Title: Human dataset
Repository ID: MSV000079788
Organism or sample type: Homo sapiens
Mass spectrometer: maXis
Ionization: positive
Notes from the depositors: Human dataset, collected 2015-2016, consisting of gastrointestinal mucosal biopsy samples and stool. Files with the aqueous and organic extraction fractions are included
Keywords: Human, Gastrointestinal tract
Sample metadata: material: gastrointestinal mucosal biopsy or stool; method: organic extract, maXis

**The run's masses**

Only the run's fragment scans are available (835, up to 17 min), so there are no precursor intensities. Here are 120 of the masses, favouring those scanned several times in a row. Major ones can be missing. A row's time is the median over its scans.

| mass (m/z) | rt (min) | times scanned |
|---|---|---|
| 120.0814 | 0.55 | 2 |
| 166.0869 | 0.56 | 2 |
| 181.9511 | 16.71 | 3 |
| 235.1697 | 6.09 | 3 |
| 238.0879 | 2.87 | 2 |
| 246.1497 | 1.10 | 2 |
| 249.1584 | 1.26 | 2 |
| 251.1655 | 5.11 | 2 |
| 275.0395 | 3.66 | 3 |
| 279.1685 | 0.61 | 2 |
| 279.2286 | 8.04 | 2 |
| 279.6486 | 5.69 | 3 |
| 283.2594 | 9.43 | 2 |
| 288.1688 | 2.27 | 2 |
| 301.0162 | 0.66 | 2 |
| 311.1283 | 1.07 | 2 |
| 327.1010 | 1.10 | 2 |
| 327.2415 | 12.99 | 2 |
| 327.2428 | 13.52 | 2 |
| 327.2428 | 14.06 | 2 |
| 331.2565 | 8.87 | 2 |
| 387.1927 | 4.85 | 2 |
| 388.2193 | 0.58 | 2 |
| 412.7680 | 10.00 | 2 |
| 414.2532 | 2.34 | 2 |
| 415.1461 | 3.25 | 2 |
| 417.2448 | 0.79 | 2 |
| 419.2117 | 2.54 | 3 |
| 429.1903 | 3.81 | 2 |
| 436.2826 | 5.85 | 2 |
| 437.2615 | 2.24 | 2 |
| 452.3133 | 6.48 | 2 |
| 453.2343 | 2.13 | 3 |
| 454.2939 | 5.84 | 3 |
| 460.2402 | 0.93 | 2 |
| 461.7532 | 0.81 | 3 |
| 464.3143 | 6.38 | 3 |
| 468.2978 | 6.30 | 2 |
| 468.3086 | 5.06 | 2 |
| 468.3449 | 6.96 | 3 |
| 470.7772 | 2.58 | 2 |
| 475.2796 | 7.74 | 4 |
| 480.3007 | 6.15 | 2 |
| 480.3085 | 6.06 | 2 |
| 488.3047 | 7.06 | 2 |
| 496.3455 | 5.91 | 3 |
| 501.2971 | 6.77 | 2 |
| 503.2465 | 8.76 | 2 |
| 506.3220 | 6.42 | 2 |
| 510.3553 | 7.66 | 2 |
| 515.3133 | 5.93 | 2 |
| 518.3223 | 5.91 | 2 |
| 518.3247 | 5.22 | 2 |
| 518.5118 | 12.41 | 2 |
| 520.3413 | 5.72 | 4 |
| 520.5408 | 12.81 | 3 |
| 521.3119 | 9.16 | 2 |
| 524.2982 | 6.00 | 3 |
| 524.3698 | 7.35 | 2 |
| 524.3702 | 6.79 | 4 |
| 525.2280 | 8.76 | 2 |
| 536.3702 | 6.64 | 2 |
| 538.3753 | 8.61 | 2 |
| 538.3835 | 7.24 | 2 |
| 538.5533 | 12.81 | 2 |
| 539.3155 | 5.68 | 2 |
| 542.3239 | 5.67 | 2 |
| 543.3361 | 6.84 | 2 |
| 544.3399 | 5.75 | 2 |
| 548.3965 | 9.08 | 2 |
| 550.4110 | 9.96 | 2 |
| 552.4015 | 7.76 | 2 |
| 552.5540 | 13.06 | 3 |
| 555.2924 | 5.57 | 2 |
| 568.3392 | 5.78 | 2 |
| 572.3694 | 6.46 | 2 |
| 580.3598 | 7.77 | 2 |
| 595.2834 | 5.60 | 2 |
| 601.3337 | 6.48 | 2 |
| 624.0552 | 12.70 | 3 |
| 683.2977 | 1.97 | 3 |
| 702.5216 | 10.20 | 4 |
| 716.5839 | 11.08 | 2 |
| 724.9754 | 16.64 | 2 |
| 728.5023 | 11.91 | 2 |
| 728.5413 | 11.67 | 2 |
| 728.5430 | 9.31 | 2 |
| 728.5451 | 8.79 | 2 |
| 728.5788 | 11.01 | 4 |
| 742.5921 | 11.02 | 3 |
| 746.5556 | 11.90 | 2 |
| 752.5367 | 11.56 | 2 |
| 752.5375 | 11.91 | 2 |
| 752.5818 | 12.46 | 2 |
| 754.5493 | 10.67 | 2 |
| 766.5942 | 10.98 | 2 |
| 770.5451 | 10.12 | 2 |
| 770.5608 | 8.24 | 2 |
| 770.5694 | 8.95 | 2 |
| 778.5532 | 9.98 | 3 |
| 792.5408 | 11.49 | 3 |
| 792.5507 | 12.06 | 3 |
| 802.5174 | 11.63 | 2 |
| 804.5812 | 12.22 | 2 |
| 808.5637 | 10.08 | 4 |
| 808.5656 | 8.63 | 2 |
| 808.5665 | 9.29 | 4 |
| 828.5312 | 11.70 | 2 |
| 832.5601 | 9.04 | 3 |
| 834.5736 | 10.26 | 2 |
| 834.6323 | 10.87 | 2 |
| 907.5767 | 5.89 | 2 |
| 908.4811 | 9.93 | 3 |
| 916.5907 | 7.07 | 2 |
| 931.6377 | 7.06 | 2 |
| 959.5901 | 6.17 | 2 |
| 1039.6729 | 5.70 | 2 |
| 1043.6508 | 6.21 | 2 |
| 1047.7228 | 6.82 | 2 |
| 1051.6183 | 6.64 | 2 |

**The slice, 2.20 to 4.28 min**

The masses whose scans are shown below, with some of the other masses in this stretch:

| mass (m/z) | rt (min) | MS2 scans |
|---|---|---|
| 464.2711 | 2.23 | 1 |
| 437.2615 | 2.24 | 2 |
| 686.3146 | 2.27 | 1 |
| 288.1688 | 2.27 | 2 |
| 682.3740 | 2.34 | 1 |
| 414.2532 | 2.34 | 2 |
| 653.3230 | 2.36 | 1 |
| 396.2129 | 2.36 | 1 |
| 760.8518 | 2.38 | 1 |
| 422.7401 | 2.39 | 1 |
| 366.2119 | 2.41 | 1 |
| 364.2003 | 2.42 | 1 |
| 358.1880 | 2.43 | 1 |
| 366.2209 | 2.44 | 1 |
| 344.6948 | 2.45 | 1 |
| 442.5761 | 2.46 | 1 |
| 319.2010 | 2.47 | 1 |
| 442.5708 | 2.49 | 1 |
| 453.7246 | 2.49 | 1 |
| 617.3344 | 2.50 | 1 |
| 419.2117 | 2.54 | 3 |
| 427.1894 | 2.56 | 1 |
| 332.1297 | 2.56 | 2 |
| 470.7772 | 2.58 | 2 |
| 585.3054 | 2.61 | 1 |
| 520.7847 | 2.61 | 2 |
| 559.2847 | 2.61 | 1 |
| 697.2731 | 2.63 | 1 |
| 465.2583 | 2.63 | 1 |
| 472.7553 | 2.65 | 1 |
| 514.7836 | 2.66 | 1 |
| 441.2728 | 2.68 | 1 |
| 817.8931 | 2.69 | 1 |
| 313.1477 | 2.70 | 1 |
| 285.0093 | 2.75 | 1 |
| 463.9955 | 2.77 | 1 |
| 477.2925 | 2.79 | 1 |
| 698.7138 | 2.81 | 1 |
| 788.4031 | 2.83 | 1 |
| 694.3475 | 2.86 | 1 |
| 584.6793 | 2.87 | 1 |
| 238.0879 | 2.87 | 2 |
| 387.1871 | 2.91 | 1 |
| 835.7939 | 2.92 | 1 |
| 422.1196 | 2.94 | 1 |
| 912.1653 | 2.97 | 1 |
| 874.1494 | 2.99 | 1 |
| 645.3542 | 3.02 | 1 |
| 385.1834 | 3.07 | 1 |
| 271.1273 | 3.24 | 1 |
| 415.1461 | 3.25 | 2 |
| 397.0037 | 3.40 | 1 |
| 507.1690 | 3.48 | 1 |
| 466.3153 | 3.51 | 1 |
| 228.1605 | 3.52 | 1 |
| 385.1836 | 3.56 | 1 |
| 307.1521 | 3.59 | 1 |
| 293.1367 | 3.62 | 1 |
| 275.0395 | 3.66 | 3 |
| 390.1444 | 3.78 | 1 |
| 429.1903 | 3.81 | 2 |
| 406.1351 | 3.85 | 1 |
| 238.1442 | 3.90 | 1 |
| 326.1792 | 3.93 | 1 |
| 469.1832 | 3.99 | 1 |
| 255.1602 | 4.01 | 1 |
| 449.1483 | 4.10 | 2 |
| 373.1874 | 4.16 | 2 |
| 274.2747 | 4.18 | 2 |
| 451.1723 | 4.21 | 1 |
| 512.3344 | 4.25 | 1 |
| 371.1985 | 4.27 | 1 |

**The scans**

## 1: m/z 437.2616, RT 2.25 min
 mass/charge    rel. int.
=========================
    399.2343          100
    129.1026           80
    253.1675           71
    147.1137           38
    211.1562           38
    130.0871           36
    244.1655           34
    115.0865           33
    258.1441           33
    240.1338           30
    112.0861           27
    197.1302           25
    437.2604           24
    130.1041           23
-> Low-mass fragments fit 115.0865 C5H11N2O+. Formula: undetermined. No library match.

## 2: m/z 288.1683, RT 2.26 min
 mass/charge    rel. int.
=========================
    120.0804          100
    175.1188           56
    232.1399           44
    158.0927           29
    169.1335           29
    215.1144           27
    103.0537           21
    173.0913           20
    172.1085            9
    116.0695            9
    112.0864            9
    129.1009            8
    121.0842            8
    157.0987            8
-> Low-mass fragments fit 116.0695 C5H10NO2+. Formula: undetermined. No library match.

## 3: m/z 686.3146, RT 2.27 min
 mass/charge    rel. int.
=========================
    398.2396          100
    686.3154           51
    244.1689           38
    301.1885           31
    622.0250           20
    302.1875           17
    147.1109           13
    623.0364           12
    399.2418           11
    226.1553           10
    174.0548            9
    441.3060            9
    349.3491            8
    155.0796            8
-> Ion C29H48N7O10S+, likely [M+H]+ of C29H47N7O10S; structure open. This scan alone may not settle the call.
Peak formulas, by exact mass:
  686.3154 = precursor
  349.3491 = C24H45O+
  301.1885 = C13H25N4O4+
  244.1689 = C16H22NO+
  226.1553 = C11H20N3O2+
Ranked candidates for C29H47N7O10S [M+H]+:
  CSCCC(NC(C)=O)C(=O)NC(CC(=O)O)C(=O)N1CCCC1C(=O)NCC(=O)N1CCCC1C(=O)NC(CCCCN)C(=O)O (in silico) (0.15)
  other (0.85)

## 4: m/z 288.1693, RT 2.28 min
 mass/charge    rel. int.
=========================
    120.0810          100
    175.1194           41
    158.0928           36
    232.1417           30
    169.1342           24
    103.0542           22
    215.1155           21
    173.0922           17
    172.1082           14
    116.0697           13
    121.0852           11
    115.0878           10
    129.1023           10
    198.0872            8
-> Low-mass fragments fit 120.0810 C8H10N+, 116.0697 C5H10NO2+, 115.0878 C5H11N2O+. Formula: undetermined. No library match.

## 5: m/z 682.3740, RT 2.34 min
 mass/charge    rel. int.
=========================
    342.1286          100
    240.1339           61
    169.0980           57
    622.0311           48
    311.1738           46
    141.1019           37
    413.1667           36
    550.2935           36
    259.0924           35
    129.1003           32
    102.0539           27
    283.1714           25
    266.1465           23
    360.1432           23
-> Low-mass fragments fit 102.0539 C4H8NO2+. Formula: undetermined. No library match.

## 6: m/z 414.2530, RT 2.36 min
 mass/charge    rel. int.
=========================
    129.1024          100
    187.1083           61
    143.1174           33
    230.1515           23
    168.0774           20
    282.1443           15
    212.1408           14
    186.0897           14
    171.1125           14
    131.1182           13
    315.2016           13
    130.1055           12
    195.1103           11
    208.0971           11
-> Formula: undetermined. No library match.

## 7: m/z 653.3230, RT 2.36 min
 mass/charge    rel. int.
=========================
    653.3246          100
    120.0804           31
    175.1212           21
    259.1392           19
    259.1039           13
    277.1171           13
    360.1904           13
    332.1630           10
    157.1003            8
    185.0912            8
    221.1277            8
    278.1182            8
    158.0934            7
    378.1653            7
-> Ranked ion formulas (unconfirmed): C39H45N2O7+, score 0.16. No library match.

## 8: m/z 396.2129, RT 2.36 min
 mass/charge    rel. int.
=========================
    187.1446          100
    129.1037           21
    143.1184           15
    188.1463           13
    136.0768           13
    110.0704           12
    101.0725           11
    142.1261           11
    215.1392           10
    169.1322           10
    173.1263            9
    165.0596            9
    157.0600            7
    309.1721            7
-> Tentative composition C19H30N3O6+.
Peak formulas, by exact mass:
  309.1721 = C17H25O5+ (C2H5N3O lost)
  215.1392 = C10H19N2O3+
  187.1446 = C9H19N2O2+
  169.1322 = C9H17N2O+
  157.0600 = C6H9N2O3+
  143.1184 = C7H15N2O+
  136.0768 = C8H10NO+
  129.1037 = C6H13N2O+
  110.0704 = C5H8N3+
  101.0725 = C4H9N2O+
Ranked candidates for C19H29N3O6 [M+H]+:
  Thr-Ile-Tyr, CCC(C)C(NC(=O)C(N)C(C)O)C(=O)NC(Cc1ccc(O)cc1)C(=O)O (0.15)
  Thr-Leu-Tyr, CC(C)CC(NC(=O)C(N)C(C)O)C(=O)NC(Cc1ccc(O)cc1)C(=O)O (0.08)
  other (0.77)

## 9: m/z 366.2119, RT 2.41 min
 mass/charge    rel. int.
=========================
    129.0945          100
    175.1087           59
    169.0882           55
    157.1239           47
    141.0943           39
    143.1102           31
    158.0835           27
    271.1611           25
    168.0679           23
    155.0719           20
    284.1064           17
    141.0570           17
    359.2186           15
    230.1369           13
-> Tentative composition C14H33NNaO8+. This ion alone may not settle the call. Much of the strong signal is not assigned to this ion.

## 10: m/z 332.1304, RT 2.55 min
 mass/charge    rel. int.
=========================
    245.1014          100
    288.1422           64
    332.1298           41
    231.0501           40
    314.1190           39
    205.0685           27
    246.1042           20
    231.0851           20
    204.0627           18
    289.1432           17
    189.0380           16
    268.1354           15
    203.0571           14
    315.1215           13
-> Neutral losses: H2O to 314.1190, CO2 to 288.1422. Ranked ion formulas (unconfirmed): C12H23NNaO8+, score 0.56. Top candidate: [M+Na]+ of C12H23NO8. Assuming C12H23NNaO8+: peaks explained: 314.1190 C12H21NNaO7+, 288.1422 C11H23NNaO6+, 205.0685 C6H14NaO6+, 203.0571 C8H11O6+. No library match.

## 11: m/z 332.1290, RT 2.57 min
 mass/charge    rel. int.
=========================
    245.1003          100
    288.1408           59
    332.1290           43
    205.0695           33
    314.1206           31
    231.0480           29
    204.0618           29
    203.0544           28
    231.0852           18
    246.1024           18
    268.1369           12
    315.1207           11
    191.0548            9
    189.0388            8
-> Neutral losses: H2O to 314.1206, CO2 to 288.1408. Ranked ion formulas (unconfirmed): C18H22NO3S+, score 0.13. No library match.

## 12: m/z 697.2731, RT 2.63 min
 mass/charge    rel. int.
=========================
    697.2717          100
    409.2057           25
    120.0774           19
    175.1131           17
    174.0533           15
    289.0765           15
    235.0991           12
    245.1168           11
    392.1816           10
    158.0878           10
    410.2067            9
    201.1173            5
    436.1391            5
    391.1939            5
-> Formula: undetermined. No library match.

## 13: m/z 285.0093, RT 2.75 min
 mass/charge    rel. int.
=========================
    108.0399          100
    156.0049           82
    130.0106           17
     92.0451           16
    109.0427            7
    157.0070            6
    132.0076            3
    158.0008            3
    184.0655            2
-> Ranked ion formulas (unconfirmed): C9H9N4O3S2+, score 0.09. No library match.

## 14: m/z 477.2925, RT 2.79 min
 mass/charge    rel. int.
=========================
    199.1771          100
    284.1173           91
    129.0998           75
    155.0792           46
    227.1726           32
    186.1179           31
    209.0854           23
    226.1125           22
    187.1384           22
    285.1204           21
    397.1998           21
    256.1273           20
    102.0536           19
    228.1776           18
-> Low-mass fragments fit 102.0536 C4H8NO2+. Formula: undetermined. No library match.

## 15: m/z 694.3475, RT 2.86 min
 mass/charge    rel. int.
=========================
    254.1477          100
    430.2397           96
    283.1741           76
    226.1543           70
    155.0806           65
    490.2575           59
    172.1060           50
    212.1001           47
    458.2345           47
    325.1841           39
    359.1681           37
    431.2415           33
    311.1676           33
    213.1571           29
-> Ion C35H48N7O8+, likely [M+H]+ of C35H47N7O8; structure open.
Peak formulas, by exact mass:
  226.1543 = C11H20N3O2+
Ranked candidates for C35H47N7O8 [M+H]+:
  CC(NC(=O)C(NC(=O)CNC(=O)C1CCCN1C(=O)CNC(=O)C(N)Cc1ccccc1)C(C)C)C(=O)NC(Cc1ccccc1)C(=O)O (in silico) (0.22)
  other (0.78)

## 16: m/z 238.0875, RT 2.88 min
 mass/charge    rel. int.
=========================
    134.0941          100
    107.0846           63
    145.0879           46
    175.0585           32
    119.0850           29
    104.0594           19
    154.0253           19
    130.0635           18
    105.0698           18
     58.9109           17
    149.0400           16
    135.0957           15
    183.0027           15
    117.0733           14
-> Composition C12H16NO2S+; not identified further. This scan alone may not settle the call. Much of the strong signal is not assigned to this ion.

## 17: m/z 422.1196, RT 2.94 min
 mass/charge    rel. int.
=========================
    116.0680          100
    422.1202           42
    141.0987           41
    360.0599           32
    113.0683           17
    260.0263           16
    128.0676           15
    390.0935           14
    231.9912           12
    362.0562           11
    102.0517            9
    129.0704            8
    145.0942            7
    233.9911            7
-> Neutral losses: CH4O to 390.0935. Low-mass fragments fit 129.0704 C10H9+. Formula: undetermined. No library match.

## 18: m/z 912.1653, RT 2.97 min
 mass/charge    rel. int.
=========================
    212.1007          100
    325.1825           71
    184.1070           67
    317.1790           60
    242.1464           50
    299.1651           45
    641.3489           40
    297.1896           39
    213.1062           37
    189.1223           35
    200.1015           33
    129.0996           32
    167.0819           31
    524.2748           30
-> [M+H]+ of C27H44N7O20P3S; best candidate, uncertain: 3-Hydroxy-3-methylglutaryl-CoA, CC(O)(CC(=O)O)CC(=O)SCCNC(=O)CCNC(=O)C(O)C(C)(C)COP(=O)(O)OP(=O)(O)OCC1OC(n2cnc3c(N)ncnc32)C(O)C1OP(=O)(O)O.
Ranked candidates for C27H44N7O20P3S [M+H]+:
  3-Hydroxy-3-methylglutaryl-CoA, CC(O)(CC(=O)O)CC(=O)SCCNC(=O)CCNC(=O)C(O)C(C)(C)COP(=O)(O)OP(=O)(O)OCC1OC(n2cnc3c(N)ncnc32)C(O)C1OP(=O)(O)O (0.58)
  other (0.42)

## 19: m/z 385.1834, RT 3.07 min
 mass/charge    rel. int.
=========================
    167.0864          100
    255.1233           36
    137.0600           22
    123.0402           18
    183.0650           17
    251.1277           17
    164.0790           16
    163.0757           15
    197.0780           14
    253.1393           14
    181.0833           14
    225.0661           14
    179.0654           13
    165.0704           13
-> Likely Artesunate, CC1CCC2C(C)C(OC(=O)CCC(=O)O)OC3OC4(C)CCC1C32OO4 or a close isomer (C19H28O8, [M+H]+). This scan alone may not settle the call.
Peak formulas, by exact mass:
  255.1233 = C13H19O5+
  251.1277 = C14H19O4+
  183.0650 = C9H11O4+
  167.0864 = C13H11+
  165.0704 = C13H9+
  163.0757 = C10H11O2+
  137.0600 = C8H9O2+
Ranked candidates for C19H28O8 [M+H]+:
  Artesunate, CC1CCC2C(C)C(OC(=O)CCC(=O)O)OC3OC4(C)CCC1C32OO4 (0.28)
  CC1CCC2C(C)C(C(=O)OCCC(=O)O)OC3OC4(C)CCC1C32OO4 (0.13)
  CC1C(OC(=O)CCC(=O)O)OC2OC3(C)CCC4(OO3)C(C)CCC1C24 (0.06)
  other (0.53)

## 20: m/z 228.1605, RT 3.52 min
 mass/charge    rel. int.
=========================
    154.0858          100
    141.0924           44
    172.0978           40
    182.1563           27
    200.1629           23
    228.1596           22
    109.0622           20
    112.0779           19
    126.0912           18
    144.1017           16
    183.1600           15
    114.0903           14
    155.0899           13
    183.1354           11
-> Ion C12H22NO3+, likely [M+H]+ of C12H21NO3; structure open.
Peak formulas, by exact mass:
  228.1596 = precursor
  200.1629 = C11H22NO2+ (CO lost)
  172.0978 = C8H14NO3+ (C4H8 lost)
  154.0858 = C8H12NO2+ (C4H10O lost)
  144.1017 = C7H14NO2+ (C5H8O lost)
  141.0924 = C8H13O2+ (C4H9NO lost)
  126.0912 = C7H12NO+
  114.0903 = C6H12NO+

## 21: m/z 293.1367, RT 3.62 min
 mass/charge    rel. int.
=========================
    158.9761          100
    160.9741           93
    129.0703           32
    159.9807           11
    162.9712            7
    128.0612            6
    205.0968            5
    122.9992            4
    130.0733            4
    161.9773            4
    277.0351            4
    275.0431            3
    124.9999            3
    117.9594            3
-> Tentative composition C14H22NaO5+. This ion alone may not settle the call. Much of the strong signal is not assigned to this ion.

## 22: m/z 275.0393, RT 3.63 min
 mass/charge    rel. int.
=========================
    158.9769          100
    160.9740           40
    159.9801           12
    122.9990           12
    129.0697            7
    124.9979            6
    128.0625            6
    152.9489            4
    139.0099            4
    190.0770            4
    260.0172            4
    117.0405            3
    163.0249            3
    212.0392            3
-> Tentative composition C16H13Cl2+.
Peak formulas, by exact mass:
  158.9769 = C7H5Cl2+
  129.0697 = C10H9+
  122.9990 = C7H4Cl+

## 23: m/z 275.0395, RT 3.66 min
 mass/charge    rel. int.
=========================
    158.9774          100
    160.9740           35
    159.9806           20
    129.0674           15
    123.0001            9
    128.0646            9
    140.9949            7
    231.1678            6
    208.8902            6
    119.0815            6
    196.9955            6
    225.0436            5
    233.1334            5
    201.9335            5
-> Tentative composition C16H13Cl2+. This scan alone may not settle the call.
Peak formulas, by exact mass:
  158.9774 = C7H5Cl2+
  123.0001 = C7H4Cl+

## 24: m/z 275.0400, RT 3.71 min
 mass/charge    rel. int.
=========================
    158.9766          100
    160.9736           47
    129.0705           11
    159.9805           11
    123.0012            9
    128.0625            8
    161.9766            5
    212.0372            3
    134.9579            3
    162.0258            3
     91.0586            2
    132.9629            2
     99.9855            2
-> Tentative composition C16H13Cl2+.
Peak formulas, by exact mass:
  158.9766 = C7H5Cl2+
  129.0705 = C10H9+
  123.0012 = C7H4Cl+

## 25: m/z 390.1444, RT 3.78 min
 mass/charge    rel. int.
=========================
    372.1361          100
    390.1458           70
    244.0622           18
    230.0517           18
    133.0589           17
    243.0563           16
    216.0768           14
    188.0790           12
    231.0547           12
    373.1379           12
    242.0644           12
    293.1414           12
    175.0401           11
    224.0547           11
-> Neutral losses: H2O to 372.1361. Formula: undetermined. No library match.

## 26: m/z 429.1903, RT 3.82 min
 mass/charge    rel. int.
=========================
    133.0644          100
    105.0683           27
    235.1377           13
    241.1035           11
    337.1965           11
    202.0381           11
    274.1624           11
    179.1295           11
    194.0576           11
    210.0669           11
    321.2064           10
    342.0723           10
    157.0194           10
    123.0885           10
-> Composition C24H29O7+; not identified further. This scan alone may not settle the call.
Peak formulas, by exact mass:
  179.1295 = C8H19O4+
  133.0644 = C9H9O+

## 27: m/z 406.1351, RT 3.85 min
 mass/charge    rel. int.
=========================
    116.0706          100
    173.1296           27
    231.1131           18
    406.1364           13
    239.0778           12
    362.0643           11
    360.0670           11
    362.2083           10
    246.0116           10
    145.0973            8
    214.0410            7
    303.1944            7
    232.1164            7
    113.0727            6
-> Low-mass fragments fit 116.0706 C5H10NO2+. Ranked ion formulas (unconfirmed): C20H25ClN3O2S+, score 0.09. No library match.

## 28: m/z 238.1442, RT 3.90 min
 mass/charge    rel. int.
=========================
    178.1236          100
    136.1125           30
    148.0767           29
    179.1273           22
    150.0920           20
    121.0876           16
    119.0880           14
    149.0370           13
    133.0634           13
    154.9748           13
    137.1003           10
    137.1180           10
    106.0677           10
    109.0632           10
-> Tentative composition C13H20NO3+.
Peak formulas, by exact mass:
  178.1236 = C11H16NO+ (C2H4O2 lost)
  150.0920 = C9H12NO+ (C4H8O2 lost)
  148.0767 = C9H10NO+ (C4H10O2 lost)
  136.1125 = C9H14N+
  133.0634 = C9H9O+
  121.0876 = C5H13O3+

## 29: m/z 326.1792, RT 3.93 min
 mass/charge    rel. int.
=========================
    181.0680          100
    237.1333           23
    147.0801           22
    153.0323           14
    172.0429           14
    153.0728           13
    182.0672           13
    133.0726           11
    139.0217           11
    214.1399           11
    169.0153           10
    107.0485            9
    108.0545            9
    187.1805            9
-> Tentative composition C17H28NO3S+. This scan alone may not settle the call.
Peak formulas, by exact mass:
  237.1333 = C14H21OS+ (C3H7NO2 lost)
  181.0680 = C10H13OS+
  172.0429 = C7H10NO2S+
  153.0728 = C9H13S+
  147.0801 = C10H11O+
  139.0217 = C7H7OS+
  107.0485 = C7H7O+

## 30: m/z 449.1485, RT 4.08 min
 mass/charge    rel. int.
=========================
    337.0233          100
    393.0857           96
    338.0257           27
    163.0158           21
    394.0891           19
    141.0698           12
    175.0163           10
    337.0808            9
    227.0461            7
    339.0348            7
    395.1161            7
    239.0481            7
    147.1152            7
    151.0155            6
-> Tentative composition C19H31O8P2+. This scan alone may not settle the call.
Peak formulas, by exact mass:
  395.1161 = C19H25O5P2+ (3 H2O lost)
  393.0857 = C15H23O8P2+ (C4H8 lost)
  337.0233 = C11H15O8P2+
  227.0461 = C10H12O4P+
  175.0163 = C6H8O4P+
  163.0158 = C5H8O4P+
  151.0155 = C4H8O4P+
  141.0698 = C11H9+
Ranked candidates for C19H30O8P2 [M+H]+:
  CC(C)(C)c1ccc(OP2(=O)OCC3(COP(=O)(O)OC3)CO2)c(C(C)(C)C)c1 (0.32)
  other (0.68)

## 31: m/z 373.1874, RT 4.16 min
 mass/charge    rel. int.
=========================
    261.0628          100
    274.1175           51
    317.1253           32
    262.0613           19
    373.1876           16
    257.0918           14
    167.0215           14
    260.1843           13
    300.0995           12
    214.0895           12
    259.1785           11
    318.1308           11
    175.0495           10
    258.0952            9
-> Ion C19H25N4O4+, likely [M+H]+ of C19H24N4O4; structure open.
Peak formulas, by exact mass:
  373.1876 = precursor
  317.1253 = C15H17N4O4+ (C4H8 lost)
  300.0995 = C15H14N3O4+ (C4H11N lost)
  274.1175 = C14H16N3O3+ (C5H9NO lost)
  261.0628 = C11H9N4O4+
  257.0918 = C14H13N2O3+
  175.0495 = C9H7N2O2+

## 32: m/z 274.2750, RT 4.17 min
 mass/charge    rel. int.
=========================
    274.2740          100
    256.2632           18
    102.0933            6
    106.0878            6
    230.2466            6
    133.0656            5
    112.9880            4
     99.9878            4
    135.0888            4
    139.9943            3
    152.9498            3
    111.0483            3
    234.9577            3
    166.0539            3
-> Tentative composition C16H36NO2+.

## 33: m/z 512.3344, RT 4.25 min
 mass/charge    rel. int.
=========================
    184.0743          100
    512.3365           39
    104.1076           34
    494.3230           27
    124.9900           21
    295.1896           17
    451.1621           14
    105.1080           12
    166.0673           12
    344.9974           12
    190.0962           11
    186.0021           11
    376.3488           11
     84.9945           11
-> Tentative composition C24H51NO8P+.
Peak formulas, by exact mass:
  512.3365 = precursor
  494.3230 = C24H49NO7P+ (H2O lost)
  104.1076 = C5H14NO+

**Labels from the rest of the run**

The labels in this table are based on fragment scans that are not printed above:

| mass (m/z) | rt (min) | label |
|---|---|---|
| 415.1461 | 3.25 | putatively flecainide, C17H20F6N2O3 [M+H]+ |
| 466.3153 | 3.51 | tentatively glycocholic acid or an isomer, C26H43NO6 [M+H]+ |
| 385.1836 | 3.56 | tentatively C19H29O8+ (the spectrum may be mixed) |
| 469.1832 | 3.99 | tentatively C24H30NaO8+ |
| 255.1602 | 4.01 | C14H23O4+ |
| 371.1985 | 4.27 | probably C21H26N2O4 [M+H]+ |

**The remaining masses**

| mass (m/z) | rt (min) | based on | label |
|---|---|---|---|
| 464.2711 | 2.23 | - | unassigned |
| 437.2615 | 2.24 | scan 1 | unassigned |
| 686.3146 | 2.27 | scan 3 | probably C29H47N7O10S [M+H]+ |
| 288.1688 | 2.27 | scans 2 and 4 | unassigned |
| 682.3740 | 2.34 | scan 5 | unassigned |
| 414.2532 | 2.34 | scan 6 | unassigned |
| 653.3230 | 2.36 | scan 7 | unassigned |
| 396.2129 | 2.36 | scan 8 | tentatively C19H30N3O6+ |
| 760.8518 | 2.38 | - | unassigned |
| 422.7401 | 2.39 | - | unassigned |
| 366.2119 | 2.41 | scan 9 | tentatively C14H33NNaO8+ (the spectrum may be mixed) |
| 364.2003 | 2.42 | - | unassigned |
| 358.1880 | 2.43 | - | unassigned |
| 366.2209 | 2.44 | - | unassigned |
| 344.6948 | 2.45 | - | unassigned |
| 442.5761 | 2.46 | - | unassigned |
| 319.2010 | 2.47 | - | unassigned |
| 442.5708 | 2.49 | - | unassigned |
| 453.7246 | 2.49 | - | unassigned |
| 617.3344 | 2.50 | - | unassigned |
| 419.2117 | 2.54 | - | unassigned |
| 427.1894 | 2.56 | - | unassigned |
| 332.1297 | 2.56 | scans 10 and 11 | unassigned |
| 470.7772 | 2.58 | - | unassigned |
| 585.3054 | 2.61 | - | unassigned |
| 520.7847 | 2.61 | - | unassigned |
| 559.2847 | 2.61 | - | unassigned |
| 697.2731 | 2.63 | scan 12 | unassigned |
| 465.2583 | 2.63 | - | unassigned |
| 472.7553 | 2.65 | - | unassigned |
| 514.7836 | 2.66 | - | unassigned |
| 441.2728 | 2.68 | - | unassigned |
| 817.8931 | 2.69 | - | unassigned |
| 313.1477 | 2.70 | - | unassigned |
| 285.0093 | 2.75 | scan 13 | unassigned |
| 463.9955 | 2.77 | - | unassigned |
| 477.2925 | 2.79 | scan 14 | unassigned |
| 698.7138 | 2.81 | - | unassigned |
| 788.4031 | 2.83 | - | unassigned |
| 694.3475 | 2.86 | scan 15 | probably C35H47N7O8 [M+H]+ |
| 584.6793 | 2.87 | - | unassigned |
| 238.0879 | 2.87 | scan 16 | probably C12H16NO2S+ (the spectrum may be mixed) |
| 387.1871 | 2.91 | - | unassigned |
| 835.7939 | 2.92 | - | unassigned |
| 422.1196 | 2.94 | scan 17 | unassigned |
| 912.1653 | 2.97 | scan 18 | tentatively 3-Hydroxy-3-methylglutaryl-CoA, C27H44N7O20P3S [M+H]+ |
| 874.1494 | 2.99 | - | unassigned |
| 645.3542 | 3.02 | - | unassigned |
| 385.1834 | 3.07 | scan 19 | likely Artesunate or an isomer, C19H28O8 [M+H]+ |
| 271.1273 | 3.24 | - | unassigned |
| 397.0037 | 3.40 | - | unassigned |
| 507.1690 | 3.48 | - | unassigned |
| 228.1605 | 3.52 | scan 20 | probably C12H21NO3 [M+H]+ |
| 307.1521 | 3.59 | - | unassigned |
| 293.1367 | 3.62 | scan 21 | tentatively C14H22NaO5+ (the spectrum may be mixed) |
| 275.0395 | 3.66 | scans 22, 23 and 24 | tentatively C16H13Cl2+ |
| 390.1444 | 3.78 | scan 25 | unassigned |
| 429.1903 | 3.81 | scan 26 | probably C24H29O7+ |
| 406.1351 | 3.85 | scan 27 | unassigned |
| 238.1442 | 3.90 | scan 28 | tentatively C13H20NO3+ |
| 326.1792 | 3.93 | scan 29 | tentatively C17H28NO3S+ |
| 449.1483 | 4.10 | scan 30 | tentatively C19H31O8P2+ |
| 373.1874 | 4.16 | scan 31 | probably C19H24N4O4 [M+H]+ |
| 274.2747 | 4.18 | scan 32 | tentatively C16H36NO2+ |
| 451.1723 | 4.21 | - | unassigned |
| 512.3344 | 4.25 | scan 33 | tentatively C24H51NO8P+ |